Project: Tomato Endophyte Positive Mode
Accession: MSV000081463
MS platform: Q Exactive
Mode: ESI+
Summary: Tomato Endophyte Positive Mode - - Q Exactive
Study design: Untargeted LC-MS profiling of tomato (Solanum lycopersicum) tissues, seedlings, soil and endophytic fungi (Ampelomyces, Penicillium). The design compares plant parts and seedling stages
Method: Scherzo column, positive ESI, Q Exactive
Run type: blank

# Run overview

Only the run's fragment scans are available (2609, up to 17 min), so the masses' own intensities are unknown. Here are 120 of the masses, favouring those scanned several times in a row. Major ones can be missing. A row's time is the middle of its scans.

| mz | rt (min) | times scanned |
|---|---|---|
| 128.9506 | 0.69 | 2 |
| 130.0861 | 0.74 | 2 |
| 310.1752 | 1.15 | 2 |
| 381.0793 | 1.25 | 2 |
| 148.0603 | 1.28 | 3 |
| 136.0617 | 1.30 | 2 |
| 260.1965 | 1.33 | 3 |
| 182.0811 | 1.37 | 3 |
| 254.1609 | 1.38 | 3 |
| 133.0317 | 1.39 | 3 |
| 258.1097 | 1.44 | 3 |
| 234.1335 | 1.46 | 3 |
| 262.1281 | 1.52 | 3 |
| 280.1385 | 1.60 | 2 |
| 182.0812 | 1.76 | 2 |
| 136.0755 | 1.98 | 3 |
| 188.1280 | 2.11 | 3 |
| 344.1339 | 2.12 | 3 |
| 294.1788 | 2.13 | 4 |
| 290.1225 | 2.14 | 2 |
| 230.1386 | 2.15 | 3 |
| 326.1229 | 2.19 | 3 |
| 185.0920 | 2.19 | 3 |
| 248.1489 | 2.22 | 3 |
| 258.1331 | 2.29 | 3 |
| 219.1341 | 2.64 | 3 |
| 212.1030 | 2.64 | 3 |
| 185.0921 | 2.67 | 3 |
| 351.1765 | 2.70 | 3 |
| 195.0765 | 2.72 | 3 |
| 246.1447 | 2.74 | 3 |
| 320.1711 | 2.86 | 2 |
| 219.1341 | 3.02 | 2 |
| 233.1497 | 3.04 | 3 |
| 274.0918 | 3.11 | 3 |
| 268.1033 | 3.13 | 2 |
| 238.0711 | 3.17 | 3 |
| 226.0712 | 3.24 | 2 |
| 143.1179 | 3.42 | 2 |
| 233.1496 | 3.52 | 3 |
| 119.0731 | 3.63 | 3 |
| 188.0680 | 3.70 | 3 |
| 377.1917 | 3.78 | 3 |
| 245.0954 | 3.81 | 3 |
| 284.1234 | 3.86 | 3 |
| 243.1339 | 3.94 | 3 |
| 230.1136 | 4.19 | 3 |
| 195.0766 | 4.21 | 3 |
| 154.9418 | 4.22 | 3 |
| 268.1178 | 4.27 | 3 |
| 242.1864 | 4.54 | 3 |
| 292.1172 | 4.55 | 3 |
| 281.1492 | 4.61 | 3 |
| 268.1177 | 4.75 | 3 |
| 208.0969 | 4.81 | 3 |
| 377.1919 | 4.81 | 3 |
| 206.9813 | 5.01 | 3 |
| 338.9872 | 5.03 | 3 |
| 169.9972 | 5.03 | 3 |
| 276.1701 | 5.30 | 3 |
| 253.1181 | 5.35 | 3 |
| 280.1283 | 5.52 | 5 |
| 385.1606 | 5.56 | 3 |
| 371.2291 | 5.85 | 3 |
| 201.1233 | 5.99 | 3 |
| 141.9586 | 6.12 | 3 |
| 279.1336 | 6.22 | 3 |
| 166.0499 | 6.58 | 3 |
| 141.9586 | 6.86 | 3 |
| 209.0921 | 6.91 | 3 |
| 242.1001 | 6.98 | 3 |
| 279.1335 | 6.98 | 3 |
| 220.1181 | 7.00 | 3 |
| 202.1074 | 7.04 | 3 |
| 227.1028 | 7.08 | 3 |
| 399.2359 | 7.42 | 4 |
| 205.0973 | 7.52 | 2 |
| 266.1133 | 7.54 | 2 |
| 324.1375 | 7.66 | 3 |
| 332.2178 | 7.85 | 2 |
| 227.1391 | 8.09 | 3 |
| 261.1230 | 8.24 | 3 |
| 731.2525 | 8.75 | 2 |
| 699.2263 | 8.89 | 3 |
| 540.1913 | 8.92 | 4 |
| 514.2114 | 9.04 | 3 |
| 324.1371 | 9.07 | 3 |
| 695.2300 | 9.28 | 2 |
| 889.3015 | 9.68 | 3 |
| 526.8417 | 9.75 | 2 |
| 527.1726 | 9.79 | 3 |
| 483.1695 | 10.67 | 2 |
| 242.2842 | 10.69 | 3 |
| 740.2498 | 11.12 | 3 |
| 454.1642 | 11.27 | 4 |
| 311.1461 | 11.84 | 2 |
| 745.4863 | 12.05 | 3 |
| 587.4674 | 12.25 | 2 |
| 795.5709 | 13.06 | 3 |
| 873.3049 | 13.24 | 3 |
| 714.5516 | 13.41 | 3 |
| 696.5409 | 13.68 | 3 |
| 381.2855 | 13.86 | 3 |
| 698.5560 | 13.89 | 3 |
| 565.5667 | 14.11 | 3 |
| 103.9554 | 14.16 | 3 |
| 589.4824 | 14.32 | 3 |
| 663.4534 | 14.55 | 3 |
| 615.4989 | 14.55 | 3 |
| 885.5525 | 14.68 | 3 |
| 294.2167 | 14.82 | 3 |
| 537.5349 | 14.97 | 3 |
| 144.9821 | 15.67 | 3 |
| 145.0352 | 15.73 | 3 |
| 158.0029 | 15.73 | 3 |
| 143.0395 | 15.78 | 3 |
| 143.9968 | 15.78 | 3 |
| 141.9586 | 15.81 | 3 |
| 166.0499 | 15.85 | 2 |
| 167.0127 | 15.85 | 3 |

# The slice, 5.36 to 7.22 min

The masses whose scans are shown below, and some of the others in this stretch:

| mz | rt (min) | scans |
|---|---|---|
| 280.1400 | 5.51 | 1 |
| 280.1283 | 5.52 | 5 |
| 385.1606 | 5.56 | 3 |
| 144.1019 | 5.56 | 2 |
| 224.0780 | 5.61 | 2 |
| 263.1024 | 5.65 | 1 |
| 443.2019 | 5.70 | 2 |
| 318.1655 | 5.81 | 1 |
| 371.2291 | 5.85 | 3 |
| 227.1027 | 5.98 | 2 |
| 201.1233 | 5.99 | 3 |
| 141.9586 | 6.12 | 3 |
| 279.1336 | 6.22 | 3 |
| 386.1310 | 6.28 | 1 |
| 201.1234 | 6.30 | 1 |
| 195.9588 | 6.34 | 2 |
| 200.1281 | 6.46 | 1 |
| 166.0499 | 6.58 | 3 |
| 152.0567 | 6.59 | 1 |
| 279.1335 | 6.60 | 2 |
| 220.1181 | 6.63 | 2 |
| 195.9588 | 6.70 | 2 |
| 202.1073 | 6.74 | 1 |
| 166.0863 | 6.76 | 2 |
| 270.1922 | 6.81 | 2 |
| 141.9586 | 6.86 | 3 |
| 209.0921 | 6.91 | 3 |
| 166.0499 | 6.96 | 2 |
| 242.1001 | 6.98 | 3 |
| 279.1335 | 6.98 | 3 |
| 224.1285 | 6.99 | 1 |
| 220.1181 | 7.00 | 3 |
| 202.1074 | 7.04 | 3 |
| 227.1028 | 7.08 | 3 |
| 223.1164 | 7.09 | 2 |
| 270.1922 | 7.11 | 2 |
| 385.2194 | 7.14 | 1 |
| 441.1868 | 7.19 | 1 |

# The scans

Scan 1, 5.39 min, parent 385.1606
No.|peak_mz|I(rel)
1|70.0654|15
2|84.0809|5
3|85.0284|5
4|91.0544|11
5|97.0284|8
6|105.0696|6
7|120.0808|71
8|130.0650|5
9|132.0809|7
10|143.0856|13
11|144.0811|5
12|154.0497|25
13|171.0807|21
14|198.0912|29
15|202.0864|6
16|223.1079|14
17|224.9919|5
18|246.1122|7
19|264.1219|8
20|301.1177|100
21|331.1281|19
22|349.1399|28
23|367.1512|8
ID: Ion C17H25N2O8+, likely [M+H]+ of C17H24N2O8; structure open.
Annotated peaks:
  m/z 70.0654 C4H8N+
  m/z 84.0809 C5H10N+
  m/z 85.0284 C4H5O2+
  m/z 91.0544 C7H7+
  m/z 97.0284 C5H5O2+
  m/z 105.0696 C8H9+
  m/z 120.0808 C8H10N+
  m/z 130.0650 C9H8N+
  m/z 132.0809 C9H10N+
  m/z 143.0856 C11H11+
  m/z 144.0811 C10H10N+
  m/z 154.0497 C7H8NO3+
  m/z 171.0807 C12H11O+
  m/z 198.0912 C13H12NO+
  m/z 202.0864 C12H12NO2+
  m/z 223.1079 C11H15N2O3+
  m/z 246.1122 C14H16NO3+
  m/z 301.1177 C16H17N2O4+
  m/z 331.1281 C17H19N2O5+
  m/z 349.1399 C17H21N2O6+
  m/z 367.1512 C17H23N2O7+
Candidates for C17H24N2O8 [M+H]+, with the chance of each:
  O=C(O)CNC(=O)C(Cc1ccccc1)NCC(=O)C(O)C(O)C(O)CO (in silico) (0.09)
  O=C(O)CNC(=O)C(Cc1ccccc1)NCC1(O)OC(CO)C(O)C1O (in silico) (0.06)
  not listed (0.85)

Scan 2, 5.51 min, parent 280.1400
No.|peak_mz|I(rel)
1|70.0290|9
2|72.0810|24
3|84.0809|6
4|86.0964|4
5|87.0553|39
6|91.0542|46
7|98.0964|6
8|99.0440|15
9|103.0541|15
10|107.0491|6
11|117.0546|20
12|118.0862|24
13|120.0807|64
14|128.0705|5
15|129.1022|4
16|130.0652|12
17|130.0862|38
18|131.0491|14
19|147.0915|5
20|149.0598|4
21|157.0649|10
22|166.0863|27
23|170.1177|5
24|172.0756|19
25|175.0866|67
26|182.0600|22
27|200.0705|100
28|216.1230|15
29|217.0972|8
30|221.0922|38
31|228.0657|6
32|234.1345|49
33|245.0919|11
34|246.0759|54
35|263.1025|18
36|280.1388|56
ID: Ion formula probably C11H22NO7+. A better scan would help confirm this.

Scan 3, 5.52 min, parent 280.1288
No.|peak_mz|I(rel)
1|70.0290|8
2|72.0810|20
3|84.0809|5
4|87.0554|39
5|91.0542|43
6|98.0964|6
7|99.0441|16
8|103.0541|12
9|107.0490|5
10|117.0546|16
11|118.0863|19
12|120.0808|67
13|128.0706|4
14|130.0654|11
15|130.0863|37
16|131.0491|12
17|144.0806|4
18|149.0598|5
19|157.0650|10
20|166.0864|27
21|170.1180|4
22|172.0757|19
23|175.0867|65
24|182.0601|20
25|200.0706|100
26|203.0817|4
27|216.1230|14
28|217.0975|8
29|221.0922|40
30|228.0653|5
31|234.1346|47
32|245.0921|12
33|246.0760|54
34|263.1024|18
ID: Tentative: asparaginyl-phenylalanine (C13H17N3O4, [M+H]+), NC(=O)CC(N)C(=O)NC(Cc1ccccc1)C(=O)O, or a close isomer.
Annotated peaks:
  m/z 70.0290 C3H4NO+
  m/z 72.0810 C4H10N+
  m/z 84.0809 C5H10N+
  m/z 87.0554 C3H7N2O+
  m/z 91.0542 C7H7+
  m/z 103.0541 C8H7+
  m/z 107.0490 C7H7O+
  m/z 120.0808 C8H10N+
  m/z 128.0706 C6H10NO2+
  m/z 130.0654 C9H8N+
  m/z 130.0863 C6H12NO2+
  m/z 131.0491 C9H7O+
  m/z 149.0598 C9H9O2+
  m/z 157.0650 C11H9O+
  m/z 166.0864 C9H12NO2+
  m/z 172.0757 C11H10NO+
  m/z 175.0867 C10H11N2O+
  m/z 182.0601 C12H8NO+
  m/z 200.0706 C12H10NO2+
  m/z 203.0817 C11H11N2O2+
  m/z 217.0975 C12H13N2O2+
  m/z 221.0922 C11H13N2O3+
  m/z 245.0921 C13H13N2O3+
  m/z 263.1024 C13H15N2O4+

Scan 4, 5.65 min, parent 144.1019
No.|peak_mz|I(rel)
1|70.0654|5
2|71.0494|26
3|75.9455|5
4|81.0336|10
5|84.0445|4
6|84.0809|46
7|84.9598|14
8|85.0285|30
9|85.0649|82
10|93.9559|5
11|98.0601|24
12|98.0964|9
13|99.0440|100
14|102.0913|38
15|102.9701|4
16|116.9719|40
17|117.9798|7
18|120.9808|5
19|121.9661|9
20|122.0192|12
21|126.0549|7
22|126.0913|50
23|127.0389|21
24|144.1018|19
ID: The ion is C7H14NO2+.
Annotated peaks:
  m/z 70.0654 C4H8N+
  m/z 71.0494 C4H7O+
  m/z 81.0336 C5H5O+
  m/z 84.0445 C4H6NO+
  m/z 84.0809 C5H10N+
  m/z 85.0285 C4H5O2+
  m/z 85.0649 C5H9O+
  m/z 98.0601 C5H8NO+
  m/z 98.0964 C6H12N+
  m/z 99.0440 C5H7O2+
  m/z 102.0913 C5H12NO+
  m/z 126.0913 C7H12NO+
  m/z 144.1018 precursor

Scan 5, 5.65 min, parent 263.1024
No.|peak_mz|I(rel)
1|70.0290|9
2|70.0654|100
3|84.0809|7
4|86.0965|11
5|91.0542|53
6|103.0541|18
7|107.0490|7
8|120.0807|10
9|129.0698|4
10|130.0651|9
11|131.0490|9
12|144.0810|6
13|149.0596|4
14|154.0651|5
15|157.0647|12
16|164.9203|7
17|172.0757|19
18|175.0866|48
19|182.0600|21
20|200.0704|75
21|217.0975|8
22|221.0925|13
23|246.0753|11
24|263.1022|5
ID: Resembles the [M+H-H2O]+ spectrum of Aspartame (COC(=O)C(Cc1ccccc1)N=C(O)C(N)CC(=O)O, m/z 277.1183); the precursor differs by -CH2. 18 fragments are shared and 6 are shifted. Ion formula C13H15N2O4+. The scaffold is a hypothesis.
Annotated peaks:
  m/z 70.0290 C3H4NO+
  m/z 91.0542 C7H7+
  m/z 103.0541 C8H7+
  m/z 107.0490 C7H7O+
  m/z 120.0807 C8H10N+
  m/z 129.0698 C10H9+
  m/z 130.0651 C9H8N+
  m/z 131.0490 C9H7O+
  m/z 144.0810 C10H10N+
  m/z 149.0596 C9H9O2+
  m/z 154.0651 C11H8N+
  m/z 157.0647 C11H9O+
  m/z 172.0757 C11H10NO+
  m/z 175.0866 C10H11N2O+
  m/z 182.0600 C12H8NO+
  m/z 200.0704 C12H10NO2+
  m/z 217.0975 C12H13N2O2+
  m/z 221.0925 C11H13N2O3+
  m/z 246.0753 C13H12NO4+
  m/z 263.1022 precursor

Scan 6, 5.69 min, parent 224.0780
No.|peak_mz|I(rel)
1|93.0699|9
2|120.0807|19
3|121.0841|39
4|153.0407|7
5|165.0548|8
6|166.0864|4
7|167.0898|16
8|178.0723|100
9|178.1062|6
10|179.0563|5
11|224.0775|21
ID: Ion C8H10N5O3+, likely [M+H]+ of C8H9N5O3; structure open.
Annotated peaks:
  m/z 153.0407 C5H5N4O2+
  m/z 178.0723 C7H8N5O+
  m/z 179.0563 C7H7N4O2+
  m/z 224.0775 precursor
Candidates for C8H9N5O3 [M+H]+, with the chance of each:
  2-[(6-oxo-1,7-dihydropurin-2-yl)amino]propanoic acid, CC(Nc1nc2nc[nH]c2c(=O)[nH]1)C(=O)O (0.49)
  N2-Carboxyethyl-guanine, O=C(O)CCNc1nc2nc[nH]c2c(=O)[nH]1 (0.08)
  not listed (0.43)

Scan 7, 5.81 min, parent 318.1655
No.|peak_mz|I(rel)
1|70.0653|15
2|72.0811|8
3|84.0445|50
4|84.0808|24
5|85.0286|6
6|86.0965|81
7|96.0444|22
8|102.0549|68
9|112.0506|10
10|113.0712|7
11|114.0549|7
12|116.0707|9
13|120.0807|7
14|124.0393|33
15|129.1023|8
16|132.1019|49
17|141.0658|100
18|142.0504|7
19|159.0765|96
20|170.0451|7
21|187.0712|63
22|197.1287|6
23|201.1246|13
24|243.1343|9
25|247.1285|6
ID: Ion C13H24N3O6+, likely [M+H]+ of C13H23N3O6; structure open.
Annotated peaks:
  m/z 70.0653 C4H8N+
  m/z 72.0811 C4H10N+
  m/z 84.0445 C4H6NO+
  m/z 84.0808 C5H10N+
  m/z 85.0286 C4H5O2+
  m/z 86.0965 C5H12N+
  m/z 96.0444 C5H6NO+
  m/z 102.0549 C4H8NO2+
  m/z 112.0506 C4H6N3O+
  m/z 113.0712 C5H9N2O+
  m/z 114.0549 C5H8NO2+
  m/z 116.0707 C5H10NO2+
  m/z 120.0807 C8H10N+
  m/z 124.0393 C6H6NO2+
  m/z 129.1023 C6H13N2O+
  m/z 132.1019 C6H14NO2+
  m/z 141.0658 C6H9N2O2+
  m/z 142.0504 C6H8NO3+
  m/z 159.0765 C6H11N2O3+
  m/z 170.0451 C7H8NO4+
  m/z 187.0712 C7H11N2O4+
  m/z 197.1287 C10H17N2O2+
  m/z 243.1343 C11H19N2O4+
  m/z 247.1285 C10H19N2O5+
Candidates for C13H23N3O6 [M+H]+, with the chance of each:
  Glu-Gly-Ile, CCC(C)C(NC(=O)CNC(=O)C(N)CCC(=O)O)C(=O)O (0.09)
  Glu-Gly-Leu, CC(C)CC(NC(=O)CNC(=O)C(N)CCC(=O)O)C(=O)O (0.04)
  Gly-Glu-Ile, CCC(C)C(NC(=O)C(CCC(=O)O)NC(=O)CN)C(=O)O (0.04)
  Gly-Glu-Leu, CC(C)CC(NC(=O)C(CCC(=O)O)NC(=O)CN)C(=O)O (0.03)
  not listed (0.80)

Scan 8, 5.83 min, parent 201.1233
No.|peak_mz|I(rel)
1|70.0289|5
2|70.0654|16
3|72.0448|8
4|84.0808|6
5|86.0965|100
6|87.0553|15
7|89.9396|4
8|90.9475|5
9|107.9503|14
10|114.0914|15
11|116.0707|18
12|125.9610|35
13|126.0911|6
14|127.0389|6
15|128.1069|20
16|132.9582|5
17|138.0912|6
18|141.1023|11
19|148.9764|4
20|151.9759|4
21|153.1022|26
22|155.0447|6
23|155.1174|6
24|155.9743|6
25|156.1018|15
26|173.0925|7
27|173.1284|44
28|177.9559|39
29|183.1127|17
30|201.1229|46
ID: The ion is C9H17N2O3+.
Annotated peaks:
  m/z 70.0289 C3H4NO+
  m/z 70.0654 C4H8N+
  m/z 72.0448 C3H6NO+
  m/z 84.0808 C5H10N+
  m/z 86.0965 C5H12N+
  m/z 87.0553 C3H7N2O+
  m/z 114.0914 C6H12NO+
  m/z 116.0707 C5H10NO2+
  m/z 126.0911 C7H12NO+
  m/z 127.0389 C6H7O3+
  m/z 128.1069 C7H14NO+
  m/z 138.0912 C8H12NO+
  m/z 141.1023 C7H13N2O+
  m/z 153.1022 C8H13N2O+
  m/z 155.1174 C8H15N2O+
  m/z 156.1018 C8H14NO2+
  m/z 173.0925 C7H13N2O3+
  m/z 173.1284 C8H17N2O2+
  m/z 183.1127 C9H15N2O2+
  m/z 201.1229 precursor
Candidates, with the chance of each:
  CC(C)CC1N=C(O)C(CO)N=C1O as [M+H]+ (0.41)
  Serylleucine, CC(C)CC(NC(=O)C(N)CO)C(=O)O as [M+H-H2O]+ (0.08)
  Cyclo-(Ile-Ser), CCC(C)C1NC(=O)C(CO)NC1=O as [M+H]+ (0.03)
  not listed (0.48)

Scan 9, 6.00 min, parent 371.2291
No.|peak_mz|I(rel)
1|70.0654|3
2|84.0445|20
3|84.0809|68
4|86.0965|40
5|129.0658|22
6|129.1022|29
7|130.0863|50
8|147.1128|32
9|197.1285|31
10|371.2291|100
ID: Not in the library, but it fragments like PyroGlu-Pro-Lys (NCCCCC(NC(=O)C1CCCN1C(=O)C1CCC(=O)N1)C(=O)O) offset by +16.0313 = +CH4. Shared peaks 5, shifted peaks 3. Likely C17H30N4O5, observed as [M+H]+. The link is tentative.
Annotated peaks:
  m/z 70.0654 C4H8N+
  m/z 84.0445 C4H6NO+
  m/z 84.0809 C5H10N+
  m/z 86.0965 C5H12N+
  m/z 129.1022 C6H13N2O+
  m/z 130.0863 C6H12NO2+
  m/z 147.1128 C6H15N2O2+
  m/z 197.1285 C10H17N2O2+
  m/z 371.2291 precursor

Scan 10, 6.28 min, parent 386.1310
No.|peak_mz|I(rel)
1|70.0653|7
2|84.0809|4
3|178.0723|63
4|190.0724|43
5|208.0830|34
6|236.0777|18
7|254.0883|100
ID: Ion C14H20N5O8+, likely [M+H]+ of C14H19N5O8; structure open. Likely class: Purine nucleosides.
Annotated peaks:
  m/z 70.0653 C4H8N+
  m/z 84.0809 C5H10N+
  m/z 178.0723 C7H8N5O+
  m/z 190.0724 C8H8N5O+
  m/z 208.0830 C8H10N5O2+
  m/z 236.0777 C9H10N5O3+
  m/z 254.0883 C9H12N5O4+
Candidates for C14H19N5O8 [M+H]+, with the chance of each:
  O=C(O)C(CCO)Nc1nc2c(ncn2C2OC(CO)C(O)C2O)c(=O)[nH]1 (0.19)
  not listed (0.81)

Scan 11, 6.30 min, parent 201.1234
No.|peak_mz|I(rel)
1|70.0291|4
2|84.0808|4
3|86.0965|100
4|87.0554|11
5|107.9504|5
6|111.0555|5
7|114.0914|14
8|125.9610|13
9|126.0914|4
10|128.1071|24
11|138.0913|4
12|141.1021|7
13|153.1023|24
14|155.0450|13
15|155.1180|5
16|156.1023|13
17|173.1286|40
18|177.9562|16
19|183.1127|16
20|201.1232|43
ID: Ion C9H17N2O3+, likely [M+H]+ of C9H16N2O3; structure open. Likely class: Carboxylic acids and derivatives.
Annotated peaks:
  m/z 70.0291 C3H4NO+
  m/z 84.0808 C5H10N+
  m/z 86.0965 C5H12N+
  m/z 87.0554 C3H7N2O+
  m/z 111.0555 C5H7N2O+
  m/z 114.0914 C6H12NO+
  m/z 126.0914 C7H12NO+
  m/z 128.1071 C7H14NO+
  m/z 138.0913 C8H12NO+
  m/z 141.1021 C7H13N2O+
  m/z 153.1023 C8H13N2O+
  m/z 155.1180 C8H15N2O+
  m/z 156.1023 C8H14NO2+
  m/z 173.1286 C8H17N2O2+
  m/z 183.1127 C9H15N2O2+
  m/z 201.1232 precursor

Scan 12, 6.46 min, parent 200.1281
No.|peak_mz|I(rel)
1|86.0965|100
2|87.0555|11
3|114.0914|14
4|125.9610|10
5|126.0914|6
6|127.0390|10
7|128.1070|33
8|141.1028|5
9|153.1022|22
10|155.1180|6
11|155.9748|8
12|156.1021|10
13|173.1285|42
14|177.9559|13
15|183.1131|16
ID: The ion is C10H18NO3+.
Annotated peaks:
  m/z 86.0965 C5H12N+
  m/z 114.0914 C6H12NO+
  m/z 126.0914 C7H12NO+
  m/z 127.0390 C6H7O3+
  m/z 128.1070 C7H14NO+
  m/z 156.1021 C8H14NO2+

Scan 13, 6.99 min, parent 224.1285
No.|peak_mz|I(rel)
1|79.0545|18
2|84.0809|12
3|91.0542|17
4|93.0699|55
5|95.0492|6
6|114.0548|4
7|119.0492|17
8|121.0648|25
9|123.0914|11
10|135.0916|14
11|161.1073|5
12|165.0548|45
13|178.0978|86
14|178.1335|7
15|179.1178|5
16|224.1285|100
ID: Ion formula probably C12H18NO3+.
Annotated peaks:
  m/z 79.0545 C6H7+
  m/z 84.0809 C5H10N+
  m/z 91.0542 C7H7+
  m/z 93.0699 C7H9+
  m/z 95.0492 C6H7O+
  m/z 114.0548 C5H8NO2+
  m/z 119.0492 C8H7O+
  m/z 121.0648 C8H9O+
  m/z 165.0548 C9H9O3+
  m/z 224.1285 precursor

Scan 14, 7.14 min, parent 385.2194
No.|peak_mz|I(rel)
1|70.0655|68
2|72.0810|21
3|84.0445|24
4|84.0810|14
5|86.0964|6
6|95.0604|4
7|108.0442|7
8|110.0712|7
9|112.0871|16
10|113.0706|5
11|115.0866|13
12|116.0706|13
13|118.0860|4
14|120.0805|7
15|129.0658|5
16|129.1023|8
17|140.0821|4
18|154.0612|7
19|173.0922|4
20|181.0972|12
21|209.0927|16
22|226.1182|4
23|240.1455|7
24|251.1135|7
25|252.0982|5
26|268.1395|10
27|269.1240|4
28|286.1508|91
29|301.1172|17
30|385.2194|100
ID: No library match. Formula candidates: C16H29N6O5+, score 0.23. By mass alone: 154.0612 C6H8N3O2+, 129.1023 C6H13N2O+, 129.0658 C5H9N2O2+, 120.0805 C8H10N+, 116.0706 C5H10NO2+, 115.0866 C5H11N2O+, 113.0706 C5H9N2O+, 112.0871 C5H10N3+, 110.0712 C5H8N3+, 108.0442 C6H6NO+, 86.0964 C5H12N+, 84.0810 C5H10N+, 84.0445 C4H6NO+, 72.0810 C4H10N+, 70.0655 C4H8N+.

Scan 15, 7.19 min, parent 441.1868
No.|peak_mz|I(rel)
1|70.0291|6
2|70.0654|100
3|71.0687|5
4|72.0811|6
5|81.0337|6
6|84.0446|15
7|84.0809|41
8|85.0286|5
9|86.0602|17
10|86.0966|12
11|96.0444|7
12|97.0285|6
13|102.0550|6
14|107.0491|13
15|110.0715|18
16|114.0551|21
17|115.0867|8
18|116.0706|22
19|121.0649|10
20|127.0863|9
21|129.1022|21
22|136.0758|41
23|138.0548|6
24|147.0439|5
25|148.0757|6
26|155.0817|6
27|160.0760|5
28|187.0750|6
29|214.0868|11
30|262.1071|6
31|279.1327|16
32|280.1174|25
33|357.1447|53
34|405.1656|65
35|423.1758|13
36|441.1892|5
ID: Ion formula probably C20H29N2O9+.
Annotated peaks:
  m/z 70.0291 C3H4NO+
  m/z 70.0654 C4H8N+
  m/z 72.0811 C4H10N+
  m/z 81.0337 C5H5O+
  m/z 84.0446 C4H6NO+
  m/z 84.0809 C5H10N+
  m/z 85.0286 C4H5O2+
  m/z 86.0602 C4H8NO+
  m/z 86.0966 C5H12N+
  m/z 96.0444 C5H6NO+
  m/z 97.0285 C5H5O2+
  m/z 102.0550 C4H8NO2+
  m/z 107.0491 C7H7O+
  m/z 114.0551 C5H8NO2+
  m/z 115.0867 C5H11N2O+
  m/z 116.0706 C5H10NO2+
  m/z 121.0649 C8H9O+
  m/z 127.0863 C6H11N2O+
  m/z 129.1022 C6H13N2O+
  m/z 136.0758 C8H10NO+
  m/z 138.0548 C7H8NO2+
  m/z 147.0439 C9H7O2+
  m/z 148.0757 C9H10NO+
  m/z 155.0817 C7H11N2O2+
  m/z 160.0760 C10H10NO+
  m/z 187.0750 C12H11O2+
  m/z 214.0868 C13H12NO2+
  m/z 262.1071 C14H16NO4+
  m/z 280.1174 C14H18NO5+
  m/z 357.1447 C19H21N2O5+
  m/z 405.1656 C20H25N2O7+
  m/z 423.1758 C20H27N2O8+
  m/z 441.1892 precursor
Candidates for C20H28N2O9 [M+H]+, with the chance of each:
  O=C(CNC(Cc1ccc(O)cc1)C(=O)N1CCCC1C(=O)O)C(O)C(O)C(O)CO (in silico) (0.08)
  NC(Cc1ccc(O)cc1)C(=O)N1CCCC1C(=O)OCC1OC(O)C(O)C(O)C1O (0.05)
  O=C(O)C1CCCN1C(=O)C(Cc1ccc(O)cc1)NCC1(O)OC(CO)C(O)C1O (in silico) (0.03)
  not listed (0.84)

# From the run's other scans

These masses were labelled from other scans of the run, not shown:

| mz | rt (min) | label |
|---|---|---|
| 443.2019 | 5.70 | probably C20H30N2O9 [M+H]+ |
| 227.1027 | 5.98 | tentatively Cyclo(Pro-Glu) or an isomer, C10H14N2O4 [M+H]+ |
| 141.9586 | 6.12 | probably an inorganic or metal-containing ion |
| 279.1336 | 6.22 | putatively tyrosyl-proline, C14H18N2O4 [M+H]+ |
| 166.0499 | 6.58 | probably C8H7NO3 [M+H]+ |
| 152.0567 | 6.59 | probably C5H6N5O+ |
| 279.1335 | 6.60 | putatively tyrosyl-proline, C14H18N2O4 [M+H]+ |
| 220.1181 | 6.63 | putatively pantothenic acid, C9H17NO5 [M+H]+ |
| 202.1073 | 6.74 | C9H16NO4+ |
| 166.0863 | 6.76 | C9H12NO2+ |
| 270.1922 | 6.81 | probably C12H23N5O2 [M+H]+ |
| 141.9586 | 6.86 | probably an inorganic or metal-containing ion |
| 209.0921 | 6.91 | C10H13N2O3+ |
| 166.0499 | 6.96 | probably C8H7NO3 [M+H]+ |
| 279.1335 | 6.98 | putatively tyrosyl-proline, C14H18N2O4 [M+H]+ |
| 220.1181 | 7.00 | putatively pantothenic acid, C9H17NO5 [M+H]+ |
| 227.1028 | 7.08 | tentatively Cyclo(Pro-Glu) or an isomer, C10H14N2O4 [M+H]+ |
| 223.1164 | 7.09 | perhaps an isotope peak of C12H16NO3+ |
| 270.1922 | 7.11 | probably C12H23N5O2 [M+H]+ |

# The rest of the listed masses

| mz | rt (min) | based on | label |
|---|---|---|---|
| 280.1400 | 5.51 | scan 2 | tentatively C11H22NO7+ |
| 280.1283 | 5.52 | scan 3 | tentatively asparaginyl-phenylalanine or an isomer, C13H17N3O4 [M+H]+ |
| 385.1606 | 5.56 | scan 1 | probably C17H24N2O8 [M+H]+ |
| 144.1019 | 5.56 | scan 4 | C7H14NO2+ |
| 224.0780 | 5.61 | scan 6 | probably C8H9N5O3 [M+H]+ |
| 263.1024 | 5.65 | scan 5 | C13H15N2O4+ |
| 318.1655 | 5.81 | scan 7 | probably C13H23N3O6 [M+H]+ |
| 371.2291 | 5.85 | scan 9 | probably C17H30N4O5 [M+H]+ |
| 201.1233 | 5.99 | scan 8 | C9H17N2O3+ |
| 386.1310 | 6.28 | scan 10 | probably C14H19N5O8 [M+H]+ |
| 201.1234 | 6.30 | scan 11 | probably C9H16N2O3 [M+H]+ |
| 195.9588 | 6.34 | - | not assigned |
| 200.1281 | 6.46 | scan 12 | C10H18NO3+ |
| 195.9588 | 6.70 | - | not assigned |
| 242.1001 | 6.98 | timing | probably [M+Na]+ of the molecule that gives 220.1181 (putatively pantothenic acid) |
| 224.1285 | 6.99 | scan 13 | tentatively C12H18NO3+ |
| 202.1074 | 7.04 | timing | probably [M+H-H2O]+ of the molecule that gives 220.1181 (putatively pantothenic acid) |
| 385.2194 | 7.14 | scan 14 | not assigned |
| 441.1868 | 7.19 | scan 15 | tentatively C20H29N2O9+ |

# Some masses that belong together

- At 7.00 min, 3 masses probably come from one molecule, putatively pantothenic acid (C9H17NO5): 220.1181 [M+H]+, 242.1001 [M+Na]+ and 202.1074 [M+H-H2O]+.